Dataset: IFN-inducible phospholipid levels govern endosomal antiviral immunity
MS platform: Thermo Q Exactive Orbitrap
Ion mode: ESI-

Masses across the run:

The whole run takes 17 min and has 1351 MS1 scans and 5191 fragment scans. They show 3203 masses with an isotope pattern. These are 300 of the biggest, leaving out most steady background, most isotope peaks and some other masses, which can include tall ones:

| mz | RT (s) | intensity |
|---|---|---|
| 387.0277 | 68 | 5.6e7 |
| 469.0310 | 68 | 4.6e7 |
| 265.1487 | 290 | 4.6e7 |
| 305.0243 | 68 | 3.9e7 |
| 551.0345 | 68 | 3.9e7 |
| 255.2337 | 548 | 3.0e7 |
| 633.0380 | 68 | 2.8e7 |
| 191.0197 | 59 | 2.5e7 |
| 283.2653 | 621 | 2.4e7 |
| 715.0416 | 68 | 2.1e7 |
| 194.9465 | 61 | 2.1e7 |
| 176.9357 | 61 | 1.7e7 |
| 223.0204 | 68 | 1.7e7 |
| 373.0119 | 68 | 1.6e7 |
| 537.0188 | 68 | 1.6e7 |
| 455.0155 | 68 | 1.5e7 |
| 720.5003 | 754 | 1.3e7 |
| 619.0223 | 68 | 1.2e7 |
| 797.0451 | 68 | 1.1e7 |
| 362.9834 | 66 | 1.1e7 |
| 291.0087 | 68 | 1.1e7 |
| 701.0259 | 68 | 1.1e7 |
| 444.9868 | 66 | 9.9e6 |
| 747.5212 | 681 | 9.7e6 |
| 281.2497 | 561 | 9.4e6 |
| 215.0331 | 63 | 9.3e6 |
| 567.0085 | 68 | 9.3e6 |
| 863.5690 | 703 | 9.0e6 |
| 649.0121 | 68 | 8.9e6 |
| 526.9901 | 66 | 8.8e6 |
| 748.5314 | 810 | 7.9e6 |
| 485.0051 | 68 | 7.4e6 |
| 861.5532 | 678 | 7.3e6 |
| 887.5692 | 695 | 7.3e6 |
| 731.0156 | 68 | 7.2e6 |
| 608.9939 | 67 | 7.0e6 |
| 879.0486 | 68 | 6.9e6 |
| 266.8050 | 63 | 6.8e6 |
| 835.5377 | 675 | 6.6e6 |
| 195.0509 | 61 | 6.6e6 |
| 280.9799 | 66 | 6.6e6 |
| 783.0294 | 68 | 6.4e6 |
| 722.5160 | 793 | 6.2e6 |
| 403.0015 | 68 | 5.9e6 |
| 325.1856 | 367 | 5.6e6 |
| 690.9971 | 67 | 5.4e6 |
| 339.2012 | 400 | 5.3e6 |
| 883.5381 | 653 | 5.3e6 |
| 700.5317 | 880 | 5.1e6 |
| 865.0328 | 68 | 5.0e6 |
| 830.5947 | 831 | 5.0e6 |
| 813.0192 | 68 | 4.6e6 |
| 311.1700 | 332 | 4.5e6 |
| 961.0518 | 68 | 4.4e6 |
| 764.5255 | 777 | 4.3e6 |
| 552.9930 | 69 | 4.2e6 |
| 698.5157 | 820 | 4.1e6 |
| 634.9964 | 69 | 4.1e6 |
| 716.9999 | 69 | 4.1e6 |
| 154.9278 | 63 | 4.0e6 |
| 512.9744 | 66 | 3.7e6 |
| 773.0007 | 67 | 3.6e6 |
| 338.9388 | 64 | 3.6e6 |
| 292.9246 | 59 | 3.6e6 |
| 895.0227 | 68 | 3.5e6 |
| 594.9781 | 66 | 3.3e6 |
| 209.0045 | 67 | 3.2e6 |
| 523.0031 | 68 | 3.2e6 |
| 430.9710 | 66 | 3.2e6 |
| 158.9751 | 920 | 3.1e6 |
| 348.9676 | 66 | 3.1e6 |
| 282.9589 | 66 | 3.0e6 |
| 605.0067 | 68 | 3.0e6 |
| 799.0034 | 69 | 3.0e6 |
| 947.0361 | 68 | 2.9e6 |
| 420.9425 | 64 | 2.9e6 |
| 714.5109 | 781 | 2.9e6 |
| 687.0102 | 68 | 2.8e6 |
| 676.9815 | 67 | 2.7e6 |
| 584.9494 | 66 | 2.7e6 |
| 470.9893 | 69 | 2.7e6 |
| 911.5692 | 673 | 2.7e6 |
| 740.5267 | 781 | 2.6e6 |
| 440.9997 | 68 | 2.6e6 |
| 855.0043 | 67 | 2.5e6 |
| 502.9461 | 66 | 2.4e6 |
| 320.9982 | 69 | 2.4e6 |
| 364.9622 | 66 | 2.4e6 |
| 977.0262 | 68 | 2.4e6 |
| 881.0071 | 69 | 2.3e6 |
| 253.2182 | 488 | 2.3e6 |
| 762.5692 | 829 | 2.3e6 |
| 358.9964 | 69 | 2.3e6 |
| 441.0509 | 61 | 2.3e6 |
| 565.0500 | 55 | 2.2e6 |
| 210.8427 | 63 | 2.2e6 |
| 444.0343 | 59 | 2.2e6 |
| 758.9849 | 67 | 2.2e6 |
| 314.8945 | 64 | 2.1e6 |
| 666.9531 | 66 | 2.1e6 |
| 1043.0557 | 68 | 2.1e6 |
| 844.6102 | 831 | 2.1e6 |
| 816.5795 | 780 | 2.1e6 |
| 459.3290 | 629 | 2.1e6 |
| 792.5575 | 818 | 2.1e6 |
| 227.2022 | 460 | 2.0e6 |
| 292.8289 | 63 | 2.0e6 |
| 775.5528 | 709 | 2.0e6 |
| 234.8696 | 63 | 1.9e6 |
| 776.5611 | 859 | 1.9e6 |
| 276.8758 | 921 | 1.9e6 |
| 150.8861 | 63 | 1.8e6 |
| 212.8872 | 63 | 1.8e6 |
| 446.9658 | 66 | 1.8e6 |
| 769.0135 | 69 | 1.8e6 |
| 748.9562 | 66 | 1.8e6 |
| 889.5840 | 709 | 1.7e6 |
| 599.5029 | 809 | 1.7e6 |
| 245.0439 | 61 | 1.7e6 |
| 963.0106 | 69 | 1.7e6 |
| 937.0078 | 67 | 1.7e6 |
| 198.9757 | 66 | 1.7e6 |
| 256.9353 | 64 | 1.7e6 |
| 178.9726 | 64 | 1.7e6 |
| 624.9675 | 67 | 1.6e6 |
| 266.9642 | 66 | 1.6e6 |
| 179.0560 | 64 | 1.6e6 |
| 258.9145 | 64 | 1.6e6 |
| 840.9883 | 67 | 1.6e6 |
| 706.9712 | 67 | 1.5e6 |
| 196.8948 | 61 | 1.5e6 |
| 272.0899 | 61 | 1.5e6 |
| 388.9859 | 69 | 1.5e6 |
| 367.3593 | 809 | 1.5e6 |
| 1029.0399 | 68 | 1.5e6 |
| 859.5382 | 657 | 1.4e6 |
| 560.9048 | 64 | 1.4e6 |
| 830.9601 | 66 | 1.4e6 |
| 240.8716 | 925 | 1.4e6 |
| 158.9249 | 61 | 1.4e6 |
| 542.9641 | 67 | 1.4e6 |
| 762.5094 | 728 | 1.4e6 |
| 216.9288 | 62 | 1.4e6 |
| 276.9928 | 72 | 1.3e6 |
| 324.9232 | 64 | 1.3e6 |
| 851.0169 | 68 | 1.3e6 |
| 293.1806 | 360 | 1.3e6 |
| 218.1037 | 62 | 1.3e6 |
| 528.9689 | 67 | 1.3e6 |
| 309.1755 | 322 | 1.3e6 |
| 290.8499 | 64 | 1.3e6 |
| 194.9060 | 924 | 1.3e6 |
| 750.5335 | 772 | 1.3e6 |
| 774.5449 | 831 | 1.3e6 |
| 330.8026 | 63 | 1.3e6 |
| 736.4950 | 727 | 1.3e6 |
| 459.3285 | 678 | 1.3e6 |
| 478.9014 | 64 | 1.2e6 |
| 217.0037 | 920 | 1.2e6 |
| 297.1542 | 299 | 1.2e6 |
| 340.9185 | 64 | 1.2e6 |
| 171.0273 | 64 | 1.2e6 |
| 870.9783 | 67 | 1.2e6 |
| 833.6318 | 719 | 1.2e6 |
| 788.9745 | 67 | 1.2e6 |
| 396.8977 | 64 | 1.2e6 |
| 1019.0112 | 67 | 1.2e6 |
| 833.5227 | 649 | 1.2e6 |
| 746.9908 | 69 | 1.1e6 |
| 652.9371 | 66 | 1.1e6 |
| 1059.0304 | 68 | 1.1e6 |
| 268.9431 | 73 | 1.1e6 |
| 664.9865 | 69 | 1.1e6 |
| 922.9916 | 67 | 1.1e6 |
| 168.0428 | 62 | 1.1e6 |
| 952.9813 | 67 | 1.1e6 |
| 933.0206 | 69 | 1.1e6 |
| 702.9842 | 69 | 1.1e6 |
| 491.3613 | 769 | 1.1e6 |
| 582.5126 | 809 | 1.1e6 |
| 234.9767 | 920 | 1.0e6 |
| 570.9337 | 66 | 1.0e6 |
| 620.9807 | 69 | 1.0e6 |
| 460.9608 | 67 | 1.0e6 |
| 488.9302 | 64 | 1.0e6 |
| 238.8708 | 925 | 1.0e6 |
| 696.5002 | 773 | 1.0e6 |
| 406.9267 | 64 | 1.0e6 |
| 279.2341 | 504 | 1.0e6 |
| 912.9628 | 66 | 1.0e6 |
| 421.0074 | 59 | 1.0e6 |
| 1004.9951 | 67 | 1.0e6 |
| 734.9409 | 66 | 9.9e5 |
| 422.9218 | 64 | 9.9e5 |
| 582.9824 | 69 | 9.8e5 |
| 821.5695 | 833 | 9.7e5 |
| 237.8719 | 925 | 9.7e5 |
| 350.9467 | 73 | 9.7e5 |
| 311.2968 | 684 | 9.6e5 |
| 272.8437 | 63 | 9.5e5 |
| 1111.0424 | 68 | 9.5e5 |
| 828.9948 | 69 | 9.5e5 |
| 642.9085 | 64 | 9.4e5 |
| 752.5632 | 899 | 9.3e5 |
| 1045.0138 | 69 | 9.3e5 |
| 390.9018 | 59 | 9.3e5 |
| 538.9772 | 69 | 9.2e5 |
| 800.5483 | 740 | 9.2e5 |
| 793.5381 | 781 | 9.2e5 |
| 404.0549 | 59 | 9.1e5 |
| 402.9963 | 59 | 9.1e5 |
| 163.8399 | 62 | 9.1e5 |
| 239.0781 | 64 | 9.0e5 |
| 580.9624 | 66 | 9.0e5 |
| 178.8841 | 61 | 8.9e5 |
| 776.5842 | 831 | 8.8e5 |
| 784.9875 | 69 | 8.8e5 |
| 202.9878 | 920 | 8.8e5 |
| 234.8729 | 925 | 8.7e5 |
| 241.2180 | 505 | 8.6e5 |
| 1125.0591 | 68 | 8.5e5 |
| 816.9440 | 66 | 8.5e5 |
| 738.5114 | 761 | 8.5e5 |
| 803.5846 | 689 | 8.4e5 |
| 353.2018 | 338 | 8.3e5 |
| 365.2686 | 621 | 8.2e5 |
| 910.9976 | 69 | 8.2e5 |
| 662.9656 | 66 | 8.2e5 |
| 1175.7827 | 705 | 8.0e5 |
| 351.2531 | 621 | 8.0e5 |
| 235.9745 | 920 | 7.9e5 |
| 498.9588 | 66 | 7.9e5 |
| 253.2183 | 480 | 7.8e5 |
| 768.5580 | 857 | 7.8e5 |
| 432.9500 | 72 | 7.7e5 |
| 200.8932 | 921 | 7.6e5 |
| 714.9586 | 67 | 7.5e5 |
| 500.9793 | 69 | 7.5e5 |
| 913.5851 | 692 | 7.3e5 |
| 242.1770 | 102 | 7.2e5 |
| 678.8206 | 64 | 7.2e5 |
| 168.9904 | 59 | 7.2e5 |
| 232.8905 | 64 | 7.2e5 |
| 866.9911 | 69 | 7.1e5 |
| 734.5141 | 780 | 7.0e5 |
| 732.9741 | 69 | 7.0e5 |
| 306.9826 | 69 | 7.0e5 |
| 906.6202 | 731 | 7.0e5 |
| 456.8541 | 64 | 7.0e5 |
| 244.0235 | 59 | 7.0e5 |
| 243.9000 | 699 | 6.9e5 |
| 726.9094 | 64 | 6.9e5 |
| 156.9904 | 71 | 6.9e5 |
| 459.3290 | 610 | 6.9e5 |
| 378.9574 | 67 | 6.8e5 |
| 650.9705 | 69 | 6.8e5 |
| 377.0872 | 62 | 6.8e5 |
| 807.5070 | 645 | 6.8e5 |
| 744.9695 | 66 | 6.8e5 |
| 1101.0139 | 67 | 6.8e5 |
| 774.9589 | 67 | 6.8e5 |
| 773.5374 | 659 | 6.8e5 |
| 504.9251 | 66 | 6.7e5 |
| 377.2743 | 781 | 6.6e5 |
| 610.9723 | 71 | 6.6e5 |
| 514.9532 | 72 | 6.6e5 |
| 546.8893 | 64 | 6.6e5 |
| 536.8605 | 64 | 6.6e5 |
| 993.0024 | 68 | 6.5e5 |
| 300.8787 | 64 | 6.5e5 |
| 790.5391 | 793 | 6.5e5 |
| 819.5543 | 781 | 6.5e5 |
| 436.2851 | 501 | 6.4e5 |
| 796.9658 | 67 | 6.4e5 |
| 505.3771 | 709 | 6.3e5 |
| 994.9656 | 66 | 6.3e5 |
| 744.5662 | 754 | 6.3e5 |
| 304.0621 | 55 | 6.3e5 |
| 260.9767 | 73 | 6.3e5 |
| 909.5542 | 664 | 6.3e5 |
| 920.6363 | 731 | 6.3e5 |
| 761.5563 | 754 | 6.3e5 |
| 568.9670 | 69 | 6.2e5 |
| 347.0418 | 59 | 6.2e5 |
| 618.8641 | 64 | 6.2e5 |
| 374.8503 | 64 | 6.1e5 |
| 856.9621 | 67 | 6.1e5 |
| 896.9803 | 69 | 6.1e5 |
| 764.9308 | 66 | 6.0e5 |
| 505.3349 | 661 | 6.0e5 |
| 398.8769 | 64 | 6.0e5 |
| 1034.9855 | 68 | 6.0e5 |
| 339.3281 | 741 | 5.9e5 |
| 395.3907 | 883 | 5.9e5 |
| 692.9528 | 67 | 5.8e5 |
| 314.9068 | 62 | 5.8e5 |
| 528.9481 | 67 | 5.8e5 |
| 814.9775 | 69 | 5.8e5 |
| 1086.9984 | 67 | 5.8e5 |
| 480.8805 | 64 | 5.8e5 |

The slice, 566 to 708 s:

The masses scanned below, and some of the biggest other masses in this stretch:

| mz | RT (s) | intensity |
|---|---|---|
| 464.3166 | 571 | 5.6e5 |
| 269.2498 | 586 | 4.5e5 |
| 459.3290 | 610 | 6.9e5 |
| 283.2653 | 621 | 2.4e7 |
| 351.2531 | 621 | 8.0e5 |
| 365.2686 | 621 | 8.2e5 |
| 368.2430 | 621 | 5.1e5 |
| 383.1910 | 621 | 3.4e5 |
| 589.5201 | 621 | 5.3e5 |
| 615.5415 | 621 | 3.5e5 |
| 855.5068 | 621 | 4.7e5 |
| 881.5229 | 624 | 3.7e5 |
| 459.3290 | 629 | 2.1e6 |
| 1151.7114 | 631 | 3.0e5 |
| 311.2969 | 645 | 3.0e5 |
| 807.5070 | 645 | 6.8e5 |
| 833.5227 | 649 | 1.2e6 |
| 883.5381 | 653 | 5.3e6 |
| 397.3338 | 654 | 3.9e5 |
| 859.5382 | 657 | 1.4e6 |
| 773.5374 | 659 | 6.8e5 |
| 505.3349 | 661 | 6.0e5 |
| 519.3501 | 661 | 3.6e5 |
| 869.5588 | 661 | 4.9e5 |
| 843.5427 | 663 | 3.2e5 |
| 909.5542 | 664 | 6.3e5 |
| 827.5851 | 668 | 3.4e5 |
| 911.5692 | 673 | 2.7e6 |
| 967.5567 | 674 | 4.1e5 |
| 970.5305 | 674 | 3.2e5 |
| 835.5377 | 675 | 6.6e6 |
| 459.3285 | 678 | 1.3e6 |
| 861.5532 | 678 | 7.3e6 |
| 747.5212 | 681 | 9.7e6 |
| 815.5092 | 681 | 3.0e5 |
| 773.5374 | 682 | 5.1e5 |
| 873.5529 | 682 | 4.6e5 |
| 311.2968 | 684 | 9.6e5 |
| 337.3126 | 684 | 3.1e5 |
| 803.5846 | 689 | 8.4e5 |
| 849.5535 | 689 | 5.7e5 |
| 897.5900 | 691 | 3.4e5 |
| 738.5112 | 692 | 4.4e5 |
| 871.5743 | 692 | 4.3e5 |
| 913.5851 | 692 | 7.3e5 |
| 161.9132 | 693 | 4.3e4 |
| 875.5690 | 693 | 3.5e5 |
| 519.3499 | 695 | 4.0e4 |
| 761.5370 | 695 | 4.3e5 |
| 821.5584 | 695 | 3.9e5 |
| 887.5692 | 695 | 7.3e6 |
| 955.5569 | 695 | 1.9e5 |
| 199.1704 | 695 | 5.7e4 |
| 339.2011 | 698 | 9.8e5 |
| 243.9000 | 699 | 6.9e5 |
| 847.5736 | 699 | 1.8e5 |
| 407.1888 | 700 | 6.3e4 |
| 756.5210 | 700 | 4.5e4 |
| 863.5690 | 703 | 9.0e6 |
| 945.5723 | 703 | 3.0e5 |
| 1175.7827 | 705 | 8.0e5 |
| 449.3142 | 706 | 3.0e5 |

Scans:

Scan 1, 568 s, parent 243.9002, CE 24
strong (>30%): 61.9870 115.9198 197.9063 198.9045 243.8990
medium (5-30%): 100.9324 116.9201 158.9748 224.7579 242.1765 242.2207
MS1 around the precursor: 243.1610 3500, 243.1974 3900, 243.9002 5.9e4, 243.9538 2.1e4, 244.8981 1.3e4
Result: Reads as inorganic or metal-containing ion.

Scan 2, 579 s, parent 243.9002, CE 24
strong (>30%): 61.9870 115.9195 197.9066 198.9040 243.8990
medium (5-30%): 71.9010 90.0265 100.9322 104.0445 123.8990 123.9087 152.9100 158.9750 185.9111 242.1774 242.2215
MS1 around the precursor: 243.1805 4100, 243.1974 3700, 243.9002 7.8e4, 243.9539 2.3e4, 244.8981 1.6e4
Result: Reads as inorganic or metal-containing ion.

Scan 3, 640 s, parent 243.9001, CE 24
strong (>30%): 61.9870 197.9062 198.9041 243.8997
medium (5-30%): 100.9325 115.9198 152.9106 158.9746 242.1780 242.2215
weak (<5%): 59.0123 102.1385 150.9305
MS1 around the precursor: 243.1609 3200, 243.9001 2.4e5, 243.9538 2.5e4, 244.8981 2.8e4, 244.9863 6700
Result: Reads as inorganic or metal-containing ion.

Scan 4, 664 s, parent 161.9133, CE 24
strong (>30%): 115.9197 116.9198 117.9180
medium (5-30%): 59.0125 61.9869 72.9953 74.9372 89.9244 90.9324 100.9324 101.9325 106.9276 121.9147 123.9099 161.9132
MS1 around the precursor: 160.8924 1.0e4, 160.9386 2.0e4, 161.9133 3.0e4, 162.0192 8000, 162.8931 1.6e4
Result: Reads as inorganic or metal-containing ion. The spectrum may be mixed.

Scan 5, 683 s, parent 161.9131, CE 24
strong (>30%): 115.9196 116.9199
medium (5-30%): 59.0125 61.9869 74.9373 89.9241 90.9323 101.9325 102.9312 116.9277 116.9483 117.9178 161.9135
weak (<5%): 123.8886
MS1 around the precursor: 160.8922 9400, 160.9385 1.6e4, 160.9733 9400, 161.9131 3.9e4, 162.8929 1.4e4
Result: Reads as inorganic or metal-containing ion.

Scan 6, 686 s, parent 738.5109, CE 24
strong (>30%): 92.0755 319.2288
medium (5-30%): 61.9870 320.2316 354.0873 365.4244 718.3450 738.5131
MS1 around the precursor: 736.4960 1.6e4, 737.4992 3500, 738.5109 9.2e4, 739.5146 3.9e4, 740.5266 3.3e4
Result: Tentative composition C41H73NO8P-. Class: Glycerophospholipids.
Annotated peaks:
  738.5131 C41H73NO8P- precursor
  354.0873 C16H19O7P-•
  319.2288 C20H31O3-

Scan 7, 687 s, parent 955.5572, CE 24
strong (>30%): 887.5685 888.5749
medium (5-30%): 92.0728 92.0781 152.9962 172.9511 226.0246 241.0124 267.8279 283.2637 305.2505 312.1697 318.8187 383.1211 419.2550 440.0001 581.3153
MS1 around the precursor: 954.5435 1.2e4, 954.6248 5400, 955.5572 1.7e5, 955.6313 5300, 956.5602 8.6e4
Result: Probably PI 38:3, C47H85O13P, as [M-H+HCOONa]-. Another ion of the same compound would help confirm this.
Annotated peaks:
  888.5749 C47H85O13P-•
  887.5685 C47H84O13P-
  419.2550 C19H41NaO6P-

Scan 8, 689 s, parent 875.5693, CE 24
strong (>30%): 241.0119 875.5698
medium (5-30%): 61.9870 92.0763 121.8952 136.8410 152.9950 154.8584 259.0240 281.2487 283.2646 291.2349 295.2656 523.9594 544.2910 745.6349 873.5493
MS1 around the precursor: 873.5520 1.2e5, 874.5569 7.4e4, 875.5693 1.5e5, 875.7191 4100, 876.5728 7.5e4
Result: [M-H]- of PI 18:1_19:1, C46H85O13P (rule-based lipid annotation).
Annotated peaks:
  875.5698 C46H84O13P- precursor
  295.2656 C19H35O2-
  283.2646 C18H35O2-
  281.2487 C18H33O2-
  241.0119 C6H10O8P-

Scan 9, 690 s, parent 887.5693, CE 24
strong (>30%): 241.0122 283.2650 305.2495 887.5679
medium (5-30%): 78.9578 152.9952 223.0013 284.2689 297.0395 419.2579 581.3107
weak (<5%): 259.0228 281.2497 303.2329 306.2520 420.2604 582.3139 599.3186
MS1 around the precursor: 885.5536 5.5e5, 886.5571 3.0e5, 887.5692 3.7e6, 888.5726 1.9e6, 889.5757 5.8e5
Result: Comes out with scan 7, and the two masses fit one molecule, C47H85O13P, as [M-H+HCOONa]- there and [M-H]- here. PI 18:0_20:3, C47H85O13P, [M-H]-; phosphatidylinositol by its class-specific fragments. Double-bond positions are not determined.
Annotated peaks:
  887.5679 C47H84O13P- precursor
  581.3107 C27H50O11P-
  419.2579 C21H40O6P-
  305.2495 C20H33O2-
  303.2329 C20H31O2-
  297.0395 C9H14O9P-
  283.2650 C18H35O2-
  281.2497 C18H33O2-
  259.0228 C6H12O9P-
  241.0122 C6H10O8P-
  223.0013 C6H8O7P-
  152.9952 C3H6O5P-

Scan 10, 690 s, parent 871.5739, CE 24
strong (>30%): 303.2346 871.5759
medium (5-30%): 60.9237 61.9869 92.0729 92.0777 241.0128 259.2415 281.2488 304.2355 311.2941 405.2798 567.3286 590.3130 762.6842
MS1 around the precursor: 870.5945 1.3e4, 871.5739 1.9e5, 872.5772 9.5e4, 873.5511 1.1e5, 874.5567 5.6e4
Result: Composition C47H84O12P-; not identified further.

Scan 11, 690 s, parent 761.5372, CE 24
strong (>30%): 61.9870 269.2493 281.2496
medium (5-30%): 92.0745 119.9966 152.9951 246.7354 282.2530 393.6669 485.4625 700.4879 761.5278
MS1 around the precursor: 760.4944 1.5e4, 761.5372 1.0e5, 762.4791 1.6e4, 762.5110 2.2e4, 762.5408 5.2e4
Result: [M-H]- of PG 17:0_18:1, C41H79O10P (rule-based lipid annotation). Chain lengths come from the fragments; sn-positions and double-bond positions are open.
Annotated peaks:
  761.5278 C41H78O10P- precursor
  281.2496 C18H33O2-
  269.2493 C17H33O2-

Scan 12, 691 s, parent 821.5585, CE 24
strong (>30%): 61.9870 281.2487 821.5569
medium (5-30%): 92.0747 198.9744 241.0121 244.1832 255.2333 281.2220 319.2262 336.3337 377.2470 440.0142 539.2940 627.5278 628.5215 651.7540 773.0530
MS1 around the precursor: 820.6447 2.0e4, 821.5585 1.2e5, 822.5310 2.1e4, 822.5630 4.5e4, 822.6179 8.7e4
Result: Tentative composition C43H82O12P-.

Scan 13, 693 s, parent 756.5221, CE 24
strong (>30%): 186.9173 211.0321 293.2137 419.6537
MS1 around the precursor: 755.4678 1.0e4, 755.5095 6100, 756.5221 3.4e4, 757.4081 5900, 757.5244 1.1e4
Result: Tentative composition C41H75NO9P-.
Annotated peaks:
  293.2137 C18H29O3-

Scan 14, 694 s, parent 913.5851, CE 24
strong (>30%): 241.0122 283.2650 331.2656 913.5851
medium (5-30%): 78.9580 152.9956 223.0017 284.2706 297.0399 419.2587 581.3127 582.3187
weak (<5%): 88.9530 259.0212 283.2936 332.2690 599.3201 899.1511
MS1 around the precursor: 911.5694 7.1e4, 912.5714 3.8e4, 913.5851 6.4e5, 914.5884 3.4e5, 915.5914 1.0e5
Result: phosphatidylinositol; PI 18:0_22:4; C49H87O13P; [M-H]-. Double-bond positions are not determined.
Annotated peaks:
  913.5851 C49H86O13P- precursor
  599.3201 C27H52O12P-
  419.2587 C21H40O6P-
  331.2656 C22H35O2-
  283.2650 C18H35O2-
  241.0122 C6H10O8P-
  223.0017 C6H8O7P-
  152.9956 C3H6O5P-

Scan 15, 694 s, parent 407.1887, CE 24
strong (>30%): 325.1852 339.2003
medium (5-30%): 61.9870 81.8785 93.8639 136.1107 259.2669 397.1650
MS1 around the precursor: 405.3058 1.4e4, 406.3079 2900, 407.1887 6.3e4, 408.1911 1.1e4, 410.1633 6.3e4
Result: Tentative composition C20H32NaO5S-. Another ion of the same compound would help confirm this.
Annotated peaks:
  339.2003 C19H31O3S-
  325.1852 C18H29O3S-

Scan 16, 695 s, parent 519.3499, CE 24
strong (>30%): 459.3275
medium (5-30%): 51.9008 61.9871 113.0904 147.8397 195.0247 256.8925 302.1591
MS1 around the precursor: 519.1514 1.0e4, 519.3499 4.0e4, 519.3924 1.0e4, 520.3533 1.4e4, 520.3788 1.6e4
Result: Formula candidates: C34H47O4- 0.38; C26H51N2O6S- 0.11. Mass differences fit C2H4O2 to 459.3275.

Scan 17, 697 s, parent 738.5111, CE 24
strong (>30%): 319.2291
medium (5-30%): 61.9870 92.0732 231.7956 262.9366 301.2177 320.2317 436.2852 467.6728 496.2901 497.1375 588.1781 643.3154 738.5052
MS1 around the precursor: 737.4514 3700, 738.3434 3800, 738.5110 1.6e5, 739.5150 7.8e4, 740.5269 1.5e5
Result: Composition C41H73NO8P-; not identified further. Class: Glycerophospholipids. A better scan would help confirm this.
Annotated peaks:
  738.5052 C41H73NO8P- precursor
  436.2852 C21H43NO6P-
  319.2291 C20H31O3-
  301.2177 C20H29O2-

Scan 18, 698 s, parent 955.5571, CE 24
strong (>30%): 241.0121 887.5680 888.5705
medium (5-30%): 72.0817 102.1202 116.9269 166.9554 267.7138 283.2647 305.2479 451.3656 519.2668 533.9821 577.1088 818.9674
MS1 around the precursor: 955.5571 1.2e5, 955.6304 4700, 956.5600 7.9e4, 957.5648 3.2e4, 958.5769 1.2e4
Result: Probably PI 38:3, C47H85O13P, as [M-H+HCOONa]-. Another ion of the same compound would help confirm this.
Annotated peaks:
  887.5680 C47H84O13P-
  451.3656 C24H51O7-
  283.2647 C18H35O2-

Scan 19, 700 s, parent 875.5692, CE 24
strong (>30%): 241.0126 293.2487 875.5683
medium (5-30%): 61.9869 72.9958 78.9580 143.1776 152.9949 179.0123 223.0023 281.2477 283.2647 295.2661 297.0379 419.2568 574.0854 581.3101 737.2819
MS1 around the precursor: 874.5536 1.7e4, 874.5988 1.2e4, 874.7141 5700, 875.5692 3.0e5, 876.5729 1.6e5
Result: [M-H]- of PI 18:0_19:2, C46H85O13P (rule-based lipid annotation).
Annotated peaks:
  875.5683 C46H84O13P- precursor
  581.3101 C27H50O11P-
  419.2568 C21H40O6P-
  297.0379 C9H14O9P-
  293.2487 C19H33O2-
  283.2647 C18H35O2-
  241.0126 C6H10O8P-
  223.0023 C6H8O7P-
  179.0123 C5H8O5P-

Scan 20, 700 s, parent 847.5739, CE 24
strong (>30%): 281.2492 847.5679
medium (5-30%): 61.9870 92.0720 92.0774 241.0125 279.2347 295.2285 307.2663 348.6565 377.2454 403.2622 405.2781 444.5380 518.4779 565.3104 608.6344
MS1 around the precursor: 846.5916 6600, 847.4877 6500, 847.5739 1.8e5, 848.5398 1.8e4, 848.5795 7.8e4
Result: Tentative composition C45H84O12P-.

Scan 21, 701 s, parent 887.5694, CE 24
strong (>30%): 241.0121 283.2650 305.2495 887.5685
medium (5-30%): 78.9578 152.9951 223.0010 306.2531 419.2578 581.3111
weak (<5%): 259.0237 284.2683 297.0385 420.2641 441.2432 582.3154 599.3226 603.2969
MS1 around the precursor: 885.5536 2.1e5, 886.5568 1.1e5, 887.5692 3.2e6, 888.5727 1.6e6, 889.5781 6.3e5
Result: This mass peaks at the same time as that of scan 7, and together they fit one molecule, C47H85O13P, as [M-H+HCOONa]- there and [M-H]- here. Fragments are those of a phosphatidylinositol. Mass fits PI 18:0_20:3, C47H85O13P, as [M-H]-.
Annotated peaks:
  887.5685 C47H84O13P- precursor
  603.2969 C29H48O11P-
  599.3226 C27H52O12P-
  581.3111 C27H50O11P-
  419.2578 C21H40O6P-
  305.2495 C20H33O2-
  297.0385 C9H14O9P-
  283.2650 C18H35O2-
  259.0237 C6H12O9P-
  241.0121 C6H10O8P-
  223.0010 C6H8O7P-

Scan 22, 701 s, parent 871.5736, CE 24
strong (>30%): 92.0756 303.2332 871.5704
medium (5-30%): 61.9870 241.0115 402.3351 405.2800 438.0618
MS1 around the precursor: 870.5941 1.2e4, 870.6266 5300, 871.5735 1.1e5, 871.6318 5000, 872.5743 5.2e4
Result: Tentative composition C47H84O12P-. Class: Glycerophospholipids.
Annotated peaks:
  871.5704 C47H84O12P- precursor
  405.2800 C28H37O2-
  303.2332 C20H31O2-
  241.0115 C6H10O8P-

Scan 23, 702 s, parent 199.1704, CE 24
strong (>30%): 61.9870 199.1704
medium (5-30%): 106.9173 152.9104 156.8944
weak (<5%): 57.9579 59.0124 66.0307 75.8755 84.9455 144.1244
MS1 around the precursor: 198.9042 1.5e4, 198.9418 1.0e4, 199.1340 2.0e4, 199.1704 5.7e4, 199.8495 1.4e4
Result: Reads as inorganic or metal-containing ion. The spectrum may be mixed.

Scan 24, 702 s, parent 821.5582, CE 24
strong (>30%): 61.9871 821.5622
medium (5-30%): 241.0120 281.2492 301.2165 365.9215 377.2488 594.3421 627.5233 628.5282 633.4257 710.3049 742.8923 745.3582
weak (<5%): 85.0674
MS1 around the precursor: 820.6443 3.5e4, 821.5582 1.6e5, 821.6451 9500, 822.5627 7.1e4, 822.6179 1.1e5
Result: Tentative composition C43H82O12P-.

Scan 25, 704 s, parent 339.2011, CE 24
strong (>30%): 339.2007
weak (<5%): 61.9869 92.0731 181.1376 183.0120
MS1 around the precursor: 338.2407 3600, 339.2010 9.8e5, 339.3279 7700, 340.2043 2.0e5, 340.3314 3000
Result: Tentative composition C19H31O3S-. A better scan would help confirm this.

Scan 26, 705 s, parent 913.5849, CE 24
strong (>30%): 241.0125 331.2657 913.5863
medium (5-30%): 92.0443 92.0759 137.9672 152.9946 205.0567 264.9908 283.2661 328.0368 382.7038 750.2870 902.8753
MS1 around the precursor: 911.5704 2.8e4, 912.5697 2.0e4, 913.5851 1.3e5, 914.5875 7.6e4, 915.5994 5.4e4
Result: phosphatidylinositol; PI 18:0_22:4; C49H87O13P; [M-H]-.
Annotated peaks:
  913.5863 C49H86O13P- precursor
  331.2657 C22H35O2-
  328.0368 C13H13O8P-•
  264.9908 C11H6O6P-
  241.0125 C6H10O8P-

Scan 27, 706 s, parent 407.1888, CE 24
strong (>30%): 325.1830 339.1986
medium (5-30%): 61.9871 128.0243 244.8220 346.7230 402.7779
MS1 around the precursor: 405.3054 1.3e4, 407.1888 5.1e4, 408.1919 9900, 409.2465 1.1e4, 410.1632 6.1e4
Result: Tentative composition C20H32NaO5S-. Another ion of the same compound would help confirm this.
Annotated peaks:
  325.1830 C16H30NaO3S-
  128.0243 C7H5NaO-•

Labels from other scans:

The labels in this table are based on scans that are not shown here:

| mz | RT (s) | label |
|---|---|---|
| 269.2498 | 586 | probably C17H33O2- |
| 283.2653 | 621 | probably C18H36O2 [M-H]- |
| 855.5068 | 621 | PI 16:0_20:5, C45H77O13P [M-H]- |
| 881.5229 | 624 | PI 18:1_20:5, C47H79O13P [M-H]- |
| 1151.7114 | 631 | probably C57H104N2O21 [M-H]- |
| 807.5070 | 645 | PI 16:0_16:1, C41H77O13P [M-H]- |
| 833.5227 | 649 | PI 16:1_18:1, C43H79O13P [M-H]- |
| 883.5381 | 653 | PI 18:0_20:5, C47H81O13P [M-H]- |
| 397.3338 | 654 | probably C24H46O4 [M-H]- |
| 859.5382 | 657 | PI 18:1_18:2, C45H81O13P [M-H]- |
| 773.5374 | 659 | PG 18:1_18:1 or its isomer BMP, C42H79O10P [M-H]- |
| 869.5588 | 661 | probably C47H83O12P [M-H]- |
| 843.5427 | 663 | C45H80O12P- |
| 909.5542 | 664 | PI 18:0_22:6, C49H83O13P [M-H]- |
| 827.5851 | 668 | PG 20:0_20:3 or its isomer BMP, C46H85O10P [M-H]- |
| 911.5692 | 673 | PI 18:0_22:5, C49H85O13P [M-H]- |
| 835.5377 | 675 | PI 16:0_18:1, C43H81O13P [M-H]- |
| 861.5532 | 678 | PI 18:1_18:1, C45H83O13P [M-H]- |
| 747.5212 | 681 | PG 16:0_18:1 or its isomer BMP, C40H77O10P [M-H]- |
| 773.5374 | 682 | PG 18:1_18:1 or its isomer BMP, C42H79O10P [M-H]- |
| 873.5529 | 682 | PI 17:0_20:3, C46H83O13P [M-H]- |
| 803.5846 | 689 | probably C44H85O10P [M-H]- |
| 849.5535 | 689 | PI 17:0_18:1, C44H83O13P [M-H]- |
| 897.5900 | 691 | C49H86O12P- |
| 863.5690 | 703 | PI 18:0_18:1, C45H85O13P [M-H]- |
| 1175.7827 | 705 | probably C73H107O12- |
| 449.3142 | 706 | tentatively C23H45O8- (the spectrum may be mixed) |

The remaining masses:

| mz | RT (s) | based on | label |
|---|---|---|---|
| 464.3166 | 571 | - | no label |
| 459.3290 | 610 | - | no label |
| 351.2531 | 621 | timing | probably [M-H+HCOONa]- of the molecule that gives 283.2653 (C18H36O2) |
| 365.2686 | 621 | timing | probably [M-H+CH3COONa]- of the molecule that gives 283.2653 (C18H36O2) |
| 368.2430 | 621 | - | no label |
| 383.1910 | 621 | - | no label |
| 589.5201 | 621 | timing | probably [2M+Na-2H]- of the molecule that gives 283.2653 (C18H36O2) |
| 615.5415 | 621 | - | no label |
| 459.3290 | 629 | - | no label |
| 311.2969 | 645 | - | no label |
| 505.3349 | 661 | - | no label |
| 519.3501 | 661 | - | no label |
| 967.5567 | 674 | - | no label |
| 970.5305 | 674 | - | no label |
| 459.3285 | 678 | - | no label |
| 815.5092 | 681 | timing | probably [M-H+HCOONa]- of the molecule that gives 747.5212 (PG 16:0_18:1 or its isomer BMP) |
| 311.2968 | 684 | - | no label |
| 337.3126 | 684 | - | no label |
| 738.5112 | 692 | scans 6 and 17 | tentatively C41H73NO8P- |
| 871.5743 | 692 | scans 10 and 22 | probably C47H84O12P- |
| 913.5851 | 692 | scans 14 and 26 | PI 18:0_22:4, C49H87O13P [M-H]- |
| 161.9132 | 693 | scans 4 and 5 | probably an inorganic or metal-containing ion |
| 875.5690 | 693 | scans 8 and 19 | PI 18:1_19:1, C46H85O13P [M-H]- |
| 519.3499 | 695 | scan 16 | no label |
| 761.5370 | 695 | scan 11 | PG 17:0_18:1 or its isomer BMP, C41H79O10P [M-H]- |
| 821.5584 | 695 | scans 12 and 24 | tentatively C43H82O12P- |
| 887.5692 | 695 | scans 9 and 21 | PI 18:0_20:3, C47H85O13P [M-H]- |
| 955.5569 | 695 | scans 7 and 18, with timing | probably [M-H+HCOONa]- of the molecule that gives 887.5692 (PI 18:0_20:3) |
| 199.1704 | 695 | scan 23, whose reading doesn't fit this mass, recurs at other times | no label (perhaps background, or a peak's tail) |
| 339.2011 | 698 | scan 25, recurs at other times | tentatively C19H31O3S- (perhaps background, or a peak's tail) |
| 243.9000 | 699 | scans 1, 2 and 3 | probably an inorganic or metal-containing ion |
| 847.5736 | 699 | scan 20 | tentatively C45H84O12P- |
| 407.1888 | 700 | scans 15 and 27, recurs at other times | tentatively C20H32NaO5S- (perhaps background, or a peak's tail) |
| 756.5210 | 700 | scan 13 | tentatively C41H75NO9P- |
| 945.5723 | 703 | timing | probably [M-H+CH3COONa]- of the molecule that gives 863.5690 (PI 18:0_18:1) |

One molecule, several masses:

- At 621 s, 4 masses probably come from one molecule, C18H36O2: 283.2653 [M-H]-, 351.2531 [M-H+HCOONa]-, 365.2686 [M-H+CH3COONa]- and 589.5201 [2M+Na-2H]-.
- At 681 s, 2 masses probably come from one molecule, PG 16:0_18:1 or its isomer BMP (C40H77O10P): 747.5212 [M-H]- and 815.5092 [M-H+HCOONa]-.
- At 695 s, 2 masses probably come from one molecule, PI 18:0_20:3 (C47H85O13P): 887.5692 [M-H]- and 955.5569 [M-H+HCOONa]-.
- At 703 s, 2 masses probably come from one molecule, PI 18:0_18:1 (C45H85O13P): 863.5690 [M-H]- and 945.5723 [M-H+CH3COONa]-.